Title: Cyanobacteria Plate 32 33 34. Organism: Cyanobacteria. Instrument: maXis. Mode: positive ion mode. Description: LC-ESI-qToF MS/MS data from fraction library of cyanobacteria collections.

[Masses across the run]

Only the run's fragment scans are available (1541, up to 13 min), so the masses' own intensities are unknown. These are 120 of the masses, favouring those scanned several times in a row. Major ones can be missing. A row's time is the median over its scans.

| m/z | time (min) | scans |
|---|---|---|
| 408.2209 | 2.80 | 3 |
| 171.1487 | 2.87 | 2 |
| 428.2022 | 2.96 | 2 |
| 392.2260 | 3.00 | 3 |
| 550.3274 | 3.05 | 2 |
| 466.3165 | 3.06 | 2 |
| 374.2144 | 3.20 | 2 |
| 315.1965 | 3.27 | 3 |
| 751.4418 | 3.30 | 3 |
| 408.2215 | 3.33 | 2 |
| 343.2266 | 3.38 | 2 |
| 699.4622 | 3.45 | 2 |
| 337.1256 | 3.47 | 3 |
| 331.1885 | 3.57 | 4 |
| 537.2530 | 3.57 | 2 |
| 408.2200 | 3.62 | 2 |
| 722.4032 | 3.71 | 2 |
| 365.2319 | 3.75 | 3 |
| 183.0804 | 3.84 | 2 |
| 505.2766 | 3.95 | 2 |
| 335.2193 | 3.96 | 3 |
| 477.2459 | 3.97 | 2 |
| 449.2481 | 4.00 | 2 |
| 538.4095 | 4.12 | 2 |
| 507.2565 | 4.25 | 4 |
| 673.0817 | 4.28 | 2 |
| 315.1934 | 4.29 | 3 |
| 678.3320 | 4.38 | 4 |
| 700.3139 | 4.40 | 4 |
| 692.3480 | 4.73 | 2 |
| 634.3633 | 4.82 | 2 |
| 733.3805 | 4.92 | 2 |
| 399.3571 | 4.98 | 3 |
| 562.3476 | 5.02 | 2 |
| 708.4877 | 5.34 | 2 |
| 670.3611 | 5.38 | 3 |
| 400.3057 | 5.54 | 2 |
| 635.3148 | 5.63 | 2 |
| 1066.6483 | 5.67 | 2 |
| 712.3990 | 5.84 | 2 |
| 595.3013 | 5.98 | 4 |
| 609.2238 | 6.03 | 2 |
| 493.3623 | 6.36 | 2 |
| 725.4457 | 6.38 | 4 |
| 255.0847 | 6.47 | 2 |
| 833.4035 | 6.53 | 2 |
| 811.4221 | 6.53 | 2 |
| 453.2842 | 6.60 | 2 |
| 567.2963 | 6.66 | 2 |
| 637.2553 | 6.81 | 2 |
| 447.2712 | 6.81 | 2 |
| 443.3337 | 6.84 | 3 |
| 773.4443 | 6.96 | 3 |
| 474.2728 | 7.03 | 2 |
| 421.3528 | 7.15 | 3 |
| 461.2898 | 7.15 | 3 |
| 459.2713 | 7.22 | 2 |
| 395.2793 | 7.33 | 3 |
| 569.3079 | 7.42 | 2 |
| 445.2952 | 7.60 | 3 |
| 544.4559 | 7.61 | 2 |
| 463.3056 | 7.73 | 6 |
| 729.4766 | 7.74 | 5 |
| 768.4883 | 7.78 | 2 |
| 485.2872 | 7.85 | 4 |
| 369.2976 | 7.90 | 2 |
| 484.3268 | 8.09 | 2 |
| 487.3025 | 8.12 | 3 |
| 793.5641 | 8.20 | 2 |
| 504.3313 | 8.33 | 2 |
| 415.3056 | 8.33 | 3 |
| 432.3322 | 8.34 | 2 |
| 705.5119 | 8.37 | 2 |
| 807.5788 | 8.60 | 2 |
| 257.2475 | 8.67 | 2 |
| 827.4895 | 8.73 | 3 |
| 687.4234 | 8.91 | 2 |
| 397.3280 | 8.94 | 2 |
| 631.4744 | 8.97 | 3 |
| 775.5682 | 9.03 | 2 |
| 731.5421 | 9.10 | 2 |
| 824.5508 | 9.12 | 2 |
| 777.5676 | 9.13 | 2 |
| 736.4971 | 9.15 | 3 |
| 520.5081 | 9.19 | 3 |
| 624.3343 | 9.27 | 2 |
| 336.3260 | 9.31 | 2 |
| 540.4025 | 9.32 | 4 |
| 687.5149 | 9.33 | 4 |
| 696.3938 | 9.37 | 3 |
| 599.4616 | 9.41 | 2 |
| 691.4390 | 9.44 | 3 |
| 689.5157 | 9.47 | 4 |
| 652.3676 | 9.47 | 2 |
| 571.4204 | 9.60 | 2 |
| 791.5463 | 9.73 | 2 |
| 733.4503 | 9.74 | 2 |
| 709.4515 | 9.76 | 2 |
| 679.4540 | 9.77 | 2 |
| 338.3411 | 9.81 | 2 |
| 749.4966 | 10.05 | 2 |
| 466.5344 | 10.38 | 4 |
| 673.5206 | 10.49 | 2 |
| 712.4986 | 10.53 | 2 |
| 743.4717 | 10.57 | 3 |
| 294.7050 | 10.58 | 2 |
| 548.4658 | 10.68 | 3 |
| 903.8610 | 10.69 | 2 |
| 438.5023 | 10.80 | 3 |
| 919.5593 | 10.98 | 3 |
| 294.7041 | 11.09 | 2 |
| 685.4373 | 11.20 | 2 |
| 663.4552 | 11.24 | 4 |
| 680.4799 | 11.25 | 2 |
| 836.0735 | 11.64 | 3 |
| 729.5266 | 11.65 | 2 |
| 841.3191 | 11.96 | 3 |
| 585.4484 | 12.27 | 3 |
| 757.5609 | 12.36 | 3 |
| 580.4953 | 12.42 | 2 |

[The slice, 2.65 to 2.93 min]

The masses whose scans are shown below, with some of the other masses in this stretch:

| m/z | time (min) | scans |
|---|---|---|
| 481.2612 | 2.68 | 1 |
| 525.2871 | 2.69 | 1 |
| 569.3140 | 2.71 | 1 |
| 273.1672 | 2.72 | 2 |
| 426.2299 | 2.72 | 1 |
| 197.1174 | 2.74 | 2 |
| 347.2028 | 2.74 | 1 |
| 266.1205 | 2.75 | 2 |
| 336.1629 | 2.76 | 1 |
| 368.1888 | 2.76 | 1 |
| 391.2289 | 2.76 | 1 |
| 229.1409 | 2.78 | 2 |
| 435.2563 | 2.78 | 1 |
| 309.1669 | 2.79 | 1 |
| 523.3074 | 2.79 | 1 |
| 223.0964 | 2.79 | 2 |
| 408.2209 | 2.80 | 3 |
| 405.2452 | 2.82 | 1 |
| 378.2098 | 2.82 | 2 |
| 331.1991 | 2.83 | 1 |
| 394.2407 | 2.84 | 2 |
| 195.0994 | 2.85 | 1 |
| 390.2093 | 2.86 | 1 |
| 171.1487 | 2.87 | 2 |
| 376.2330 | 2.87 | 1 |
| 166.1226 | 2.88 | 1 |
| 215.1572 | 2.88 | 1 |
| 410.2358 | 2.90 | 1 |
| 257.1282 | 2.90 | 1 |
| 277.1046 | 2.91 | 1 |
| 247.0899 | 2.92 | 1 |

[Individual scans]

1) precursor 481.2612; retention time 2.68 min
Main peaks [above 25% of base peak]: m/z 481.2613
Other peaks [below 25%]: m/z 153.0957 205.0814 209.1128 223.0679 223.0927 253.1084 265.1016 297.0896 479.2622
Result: Ion formula C20H42NaO11+; adduct and structure open. Another ion of the same compound would help confirm this.

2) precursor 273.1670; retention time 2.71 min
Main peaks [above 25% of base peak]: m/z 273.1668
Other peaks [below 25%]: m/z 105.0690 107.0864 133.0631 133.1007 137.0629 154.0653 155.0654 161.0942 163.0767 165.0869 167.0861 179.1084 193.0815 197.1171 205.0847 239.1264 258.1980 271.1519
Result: Small ions: 133.1007 C10H13+, 107.0864 C8H11+.

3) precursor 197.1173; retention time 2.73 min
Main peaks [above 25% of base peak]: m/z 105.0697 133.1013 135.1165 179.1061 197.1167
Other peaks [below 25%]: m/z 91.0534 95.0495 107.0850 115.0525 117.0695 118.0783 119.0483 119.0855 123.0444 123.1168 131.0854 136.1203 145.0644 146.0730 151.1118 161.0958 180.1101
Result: Ion formula C11H17O3+; adduct and structure open. Confidence 1.00. Likely class: Benzofurans.
Peaks: m/z 197.1167 C11H17O3+ (precursor); m/z 179.1061 C11H15O2+; m/z 161.0958 C11H13O+; m/z 151.1118 C10H15O+; m/z 145.0644 C10H9O+; m/z 135.1165 C10H15+; m/z 133.1013 C10H13+; m/z 131.0854 C10H11+; m/z 123.1168 C9H15+; m/z 119.0855 C9H11+; m/z 117.0695 C9H9+; m/z 107.0850 C8H11+; m/z 105.0697 C8H9+; m/z 95.0495 C6H7O+; m/z 91.0534 C7H7+

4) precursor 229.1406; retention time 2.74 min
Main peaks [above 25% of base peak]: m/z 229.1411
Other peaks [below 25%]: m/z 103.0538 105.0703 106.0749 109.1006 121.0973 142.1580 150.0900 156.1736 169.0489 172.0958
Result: No annotation.

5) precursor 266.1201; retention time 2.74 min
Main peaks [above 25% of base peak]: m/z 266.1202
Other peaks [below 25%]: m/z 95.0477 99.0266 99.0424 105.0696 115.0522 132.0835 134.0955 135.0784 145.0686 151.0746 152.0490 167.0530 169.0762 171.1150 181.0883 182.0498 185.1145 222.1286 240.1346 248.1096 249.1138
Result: Tentative composition C14H20NO2S+. This scan alone may not settle the call.

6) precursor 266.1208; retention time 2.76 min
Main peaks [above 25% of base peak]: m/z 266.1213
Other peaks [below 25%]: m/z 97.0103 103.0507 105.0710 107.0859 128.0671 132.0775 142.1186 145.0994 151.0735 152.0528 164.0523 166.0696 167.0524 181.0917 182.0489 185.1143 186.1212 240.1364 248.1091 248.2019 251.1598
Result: Tentative composition C14H20NO2S+.

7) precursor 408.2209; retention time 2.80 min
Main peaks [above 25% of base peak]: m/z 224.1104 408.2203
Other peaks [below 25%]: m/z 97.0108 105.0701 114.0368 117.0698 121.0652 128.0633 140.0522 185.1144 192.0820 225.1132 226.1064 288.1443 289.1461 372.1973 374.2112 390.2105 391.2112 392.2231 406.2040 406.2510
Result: Tentative composition C22H34NO4S+. Confidence 0.65.
Peaks: m/z 408.2203 C22H34NO4S+ (precursor); m/z 390.2105 C22H32NO3S+; m/z 372.1973 C22H30NO2S+; m/z 289.1461 C14H25O4S+; m/z 226.1064 C11H16NO4+; m/z 224.1104 C12H18NOS+; m/z 140.0522 C7H10NS+; m/z 121.0652 C8H9O+; m/z 117.0698 C9H9+; m/z 114.0368 C5H8NS+; m/z 105.0701 C8H9+; m/z 97.0108 C5H5S+

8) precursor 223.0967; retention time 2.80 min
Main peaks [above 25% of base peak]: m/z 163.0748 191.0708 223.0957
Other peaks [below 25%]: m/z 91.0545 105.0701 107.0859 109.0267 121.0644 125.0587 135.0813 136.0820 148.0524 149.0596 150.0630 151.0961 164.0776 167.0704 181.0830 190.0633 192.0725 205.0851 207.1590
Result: C12H15O4+; most likely C12H14O4 as [M+H]+. No structure assigned. Confidence 0.73.
Peaks: m/z 223.0957 C12H15O4+ (precursor); m/z 205.0851 C12H13O3+; m/z 191.0708 C11H11O3+; m/z 167.0704 C9H11O3+; m/z 163.0748 C10H11O2+; m/z 149.0596 C9H9O2+; m/z 148.0524 C9H8O2+•; m/z 135.0813 C9H11O+; m/z 125.0587 C7H9O2+; m/z 121.0644 C8H9O+; m/z 107.0859 C8H11+; m/z 105.0701 C8H9+; m/z 91.0545 C7H7+

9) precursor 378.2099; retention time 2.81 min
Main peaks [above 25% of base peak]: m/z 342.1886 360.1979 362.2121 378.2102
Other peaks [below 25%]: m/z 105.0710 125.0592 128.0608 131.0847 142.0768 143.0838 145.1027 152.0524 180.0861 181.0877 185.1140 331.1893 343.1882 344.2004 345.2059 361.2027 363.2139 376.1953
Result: Tentative composition C21H32NO3S+. Confidence 0.51.
Peaks: m/z 378.2102 C21H32NO3S+ (precursor); m/z 360.1979 C21H30NO2S+; m/z 342.1886 C21H28NOS+; m/z 152.0524 C8H10NS+; m/z 131.0847 C10H11+; m/z 125.0592 C7H9O2+

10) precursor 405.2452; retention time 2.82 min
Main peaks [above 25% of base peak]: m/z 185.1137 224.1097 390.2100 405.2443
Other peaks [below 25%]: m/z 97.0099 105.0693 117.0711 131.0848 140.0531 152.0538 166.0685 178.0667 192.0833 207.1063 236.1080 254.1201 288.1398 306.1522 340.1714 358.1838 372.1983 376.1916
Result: Small ions: 131.0848 C10H11+, 105.0693 C8H9+.

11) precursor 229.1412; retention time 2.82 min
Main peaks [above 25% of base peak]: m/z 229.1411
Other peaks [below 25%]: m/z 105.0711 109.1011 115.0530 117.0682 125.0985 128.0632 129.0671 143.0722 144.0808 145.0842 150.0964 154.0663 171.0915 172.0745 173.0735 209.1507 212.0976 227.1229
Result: Unknown.

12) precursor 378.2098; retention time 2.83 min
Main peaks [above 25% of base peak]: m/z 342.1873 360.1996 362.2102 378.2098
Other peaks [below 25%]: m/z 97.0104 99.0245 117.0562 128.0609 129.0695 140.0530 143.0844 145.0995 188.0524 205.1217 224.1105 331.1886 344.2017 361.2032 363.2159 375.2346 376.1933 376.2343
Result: Tentative composition C21H32NO3S+. Confidence 0.51.
Peaks: m/z 378.2098 C21H32NO3S+ (precursor); m/z 360.1996 C21H30NO2S+; m/z 342.1873 C21H28NOS+; m/z 224.1105 C12H18NOS+; m/z 205.1217 C13H17O2+; m/z 188.0524 C11H10NS+; m/z 143.0844 C11H11+; m/z 140.0530 C7H10NS+; m/z 129.0695 C10H9+; m/z 97.0104 C5H5S+

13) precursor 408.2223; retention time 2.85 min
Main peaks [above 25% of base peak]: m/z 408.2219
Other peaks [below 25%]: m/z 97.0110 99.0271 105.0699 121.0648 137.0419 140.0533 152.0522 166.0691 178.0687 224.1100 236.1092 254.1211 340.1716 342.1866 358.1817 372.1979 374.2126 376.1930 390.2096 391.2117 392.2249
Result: Tentative composition C22H34NO4S+. Confidence 0.76.
Peaks: m/z 408.2219 C22H34NO4S+ (precursor); m/z 390.2096 C22H32NO3S+; m/z 376.1930 C21H30NO3S+; m/z 372.1979 C22H30NO2S+; m/z 358.1817 C21H28NO2S+; m/z 342.1866 C21H28NOS+; m/z 340.1716 C21H26NOS+; m/z 254.1211 C13H20NO2S+; m/z 236.1092 C13H18NOS+; m/z 224.1100 C12H18NOS+; m/z 178.0687 C10H12NS+; m/z 166.0691 C9H12NS+; m/z 152.0522 C8H10NS+; m/z 140.0533 C7H10NS+; m/z 137.0419 C8H9S+; m/z 121.0648 C8H9O+; m/z 105.0699 C8H9+; m/z 99.0271 C5H7S+; m/z 97.0110 C5H5S+

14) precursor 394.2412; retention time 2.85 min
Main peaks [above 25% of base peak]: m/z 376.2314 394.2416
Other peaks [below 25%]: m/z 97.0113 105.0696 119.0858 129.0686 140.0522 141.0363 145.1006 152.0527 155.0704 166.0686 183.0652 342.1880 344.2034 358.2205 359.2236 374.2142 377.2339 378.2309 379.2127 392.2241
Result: Tentative composition C22H36NO3S+. This scan alone may not settle the call. Confidence 0.82.
Peaks: m/z 394.2416 C22H36NO3S+ (precursor); m/z 376.2314 C22H34NO2S+; m/z 358.2205 C22H32NOS+; m/z 342.1880 C21H28NOS+; m/z 97.0113 C5H5S+

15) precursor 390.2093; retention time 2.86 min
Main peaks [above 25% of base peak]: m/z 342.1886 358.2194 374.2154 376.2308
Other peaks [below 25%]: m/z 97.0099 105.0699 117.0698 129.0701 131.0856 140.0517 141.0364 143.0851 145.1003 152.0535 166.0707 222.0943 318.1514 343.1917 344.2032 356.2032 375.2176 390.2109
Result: Tentative composition C22H32NO3S+. This scan alone may not settle the call. Some main peaks are unassigned, so the spectrum may be mixed.

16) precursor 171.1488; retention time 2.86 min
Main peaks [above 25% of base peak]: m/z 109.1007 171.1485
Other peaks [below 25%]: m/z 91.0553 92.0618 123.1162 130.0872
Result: Small ions: 123.1162 C9H15+, 109.1007 C8H13+.

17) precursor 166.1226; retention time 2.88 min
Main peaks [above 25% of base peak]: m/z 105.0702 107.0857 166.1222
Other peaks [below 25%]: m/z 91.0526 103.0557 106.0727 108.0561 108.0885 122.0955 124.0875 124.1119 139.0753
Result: Ion formula C10H16NO+; adduct and structure open. Confidence 0.98.
Peaks: m/z 166.1222 C10H16NO+ (precursor); m/z 124.1119 C8H14N+; m/z 122.0955 C8H12N+; m/z 107.0857 C8H11+; m/z 105.0702 C8H9+

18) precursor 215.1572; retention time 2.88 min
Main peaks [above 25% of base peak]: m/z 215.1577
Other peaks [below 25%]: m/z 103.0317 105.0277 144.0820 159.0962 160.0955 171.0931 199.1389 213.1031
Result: Ion formula C11H23N2S+; adduct and structure open. This scan alone may not settle the call.

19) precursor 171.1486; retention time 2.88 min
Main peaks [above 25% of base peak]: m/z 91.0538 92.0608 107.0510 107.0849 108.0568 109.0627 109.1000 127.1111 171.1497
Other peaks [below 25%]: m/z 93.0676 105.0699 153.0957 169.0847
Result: Not annotated.

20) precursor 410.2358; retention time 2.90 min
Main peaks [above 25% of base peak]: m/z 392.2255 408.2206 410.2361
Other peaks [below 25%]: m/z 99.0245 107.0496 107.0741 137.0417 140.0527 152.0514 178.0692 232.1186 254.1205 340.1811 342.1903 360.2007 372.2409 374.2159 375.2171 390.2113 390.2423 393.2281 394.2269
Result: C22H36NO4S+; most likely C22H35NO4S as [M+H]+. No structure assigned. Confidence 0.91.
Peaks: m/z 410.2361 C22H36NO4S+ (precursor); m/z 392.2255 C22H34NO3S+; m/z 374.2159 C22H32NO2S+; m/z 360.2007 C21H30NO2S+; m/z 342.1903 C21H28NOS+; m/z 254.1205 C13H20NO2S+; m/z 178.0692 C10H12NS+; m/z 140.0527 C7H10NS+; m/z 137.0417 C8H9S+; m/z 107.0496 C7H7O+

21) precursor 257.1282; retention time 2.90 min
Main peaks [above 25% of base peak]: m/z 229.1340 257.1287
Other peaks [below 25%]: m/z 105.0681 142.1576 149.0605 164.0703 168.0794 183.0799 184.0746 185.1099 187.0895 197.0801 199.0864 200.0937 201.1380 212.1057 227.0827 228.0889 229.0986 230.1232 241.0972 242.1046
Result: Precursor ion composition C15H17N2O2+; no structure assigned.
Peaks: m/z 257.1287 C15H17N2O2+ (precursor); m/z 242.1046 C14H14N2O2+•; m/z 241.0972 C14H13N2O2+; m/z 229.1340 C14H17N2O+; m/z 229.0986 C13H13N2O2+; m/z 228.0889 C13H12N2O2+•; m/z 227.0827 C13H11N2O2+; m/z 212.1057 C14H14NO+; m/z 201.1380 C13H17N2+; m/z 200.0937 C12H12N2O+•; m/z 199.0864 C12H11N2O+; m/z 184.0746 C12H10NO+; m/z 183.0799 C13H11O+; m/z 164.0703 C9H10NO2+; m/z 149.0605 C9H9O2+

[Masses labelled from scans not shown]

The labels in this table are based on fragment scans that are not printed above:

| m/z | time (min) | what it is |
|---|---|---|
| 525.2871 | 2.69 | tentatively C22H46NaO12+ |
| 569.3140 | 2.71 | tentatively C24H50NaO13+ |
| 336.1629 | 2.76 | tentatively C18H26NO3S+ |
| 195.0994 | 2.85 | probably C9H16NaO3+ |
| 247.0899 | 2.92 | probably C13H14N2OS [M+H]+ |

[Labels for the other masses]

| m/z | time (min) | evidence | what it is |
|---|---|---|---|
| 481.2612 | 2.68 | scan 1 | probably C20H42NaO11+ |
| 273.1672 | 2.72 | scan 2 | not assigned |
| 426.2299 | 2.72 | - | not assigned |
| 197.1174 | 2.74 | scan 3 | C11H17O3+ |
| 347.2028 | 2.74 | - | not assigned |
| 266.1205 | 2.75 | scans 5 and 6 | tentatively C14H20NO2S+ |
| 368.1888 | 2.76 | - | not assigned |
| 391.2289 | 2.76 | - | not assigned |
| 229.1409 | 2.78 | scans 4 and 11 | not assigned |
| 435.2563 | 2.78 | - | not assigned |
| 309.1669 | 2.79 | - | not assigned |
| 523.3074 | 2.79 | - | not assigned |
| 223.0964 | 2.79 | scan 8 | probably C12H14O4 [M+H]+ |
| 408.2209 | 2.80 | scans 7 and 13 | tentatively C22H34NO4S+ |
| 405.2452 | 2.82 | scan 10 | not assigned |
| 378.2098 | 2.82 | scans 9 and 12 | tentatively C21H32NO3S+ |
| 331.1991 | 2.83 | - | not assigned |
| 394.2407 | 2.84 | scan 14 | tentatively C22H36NO3S+ |
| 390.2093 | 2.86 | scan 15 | tentatively C22H32NO3S+ (the spectrum may be mixed) |
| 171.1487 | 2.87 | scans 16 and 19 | not assigned |
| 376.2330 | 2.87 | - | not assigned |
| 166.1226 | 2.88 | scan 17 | C10H16NO+ |
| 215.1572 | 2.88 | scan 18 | probably C11H23N2S+ |
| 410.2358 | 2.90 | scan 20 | probably C22H35NO4S [M+H]+ |
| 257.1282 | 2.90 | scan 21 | C15H17N2O2+ |
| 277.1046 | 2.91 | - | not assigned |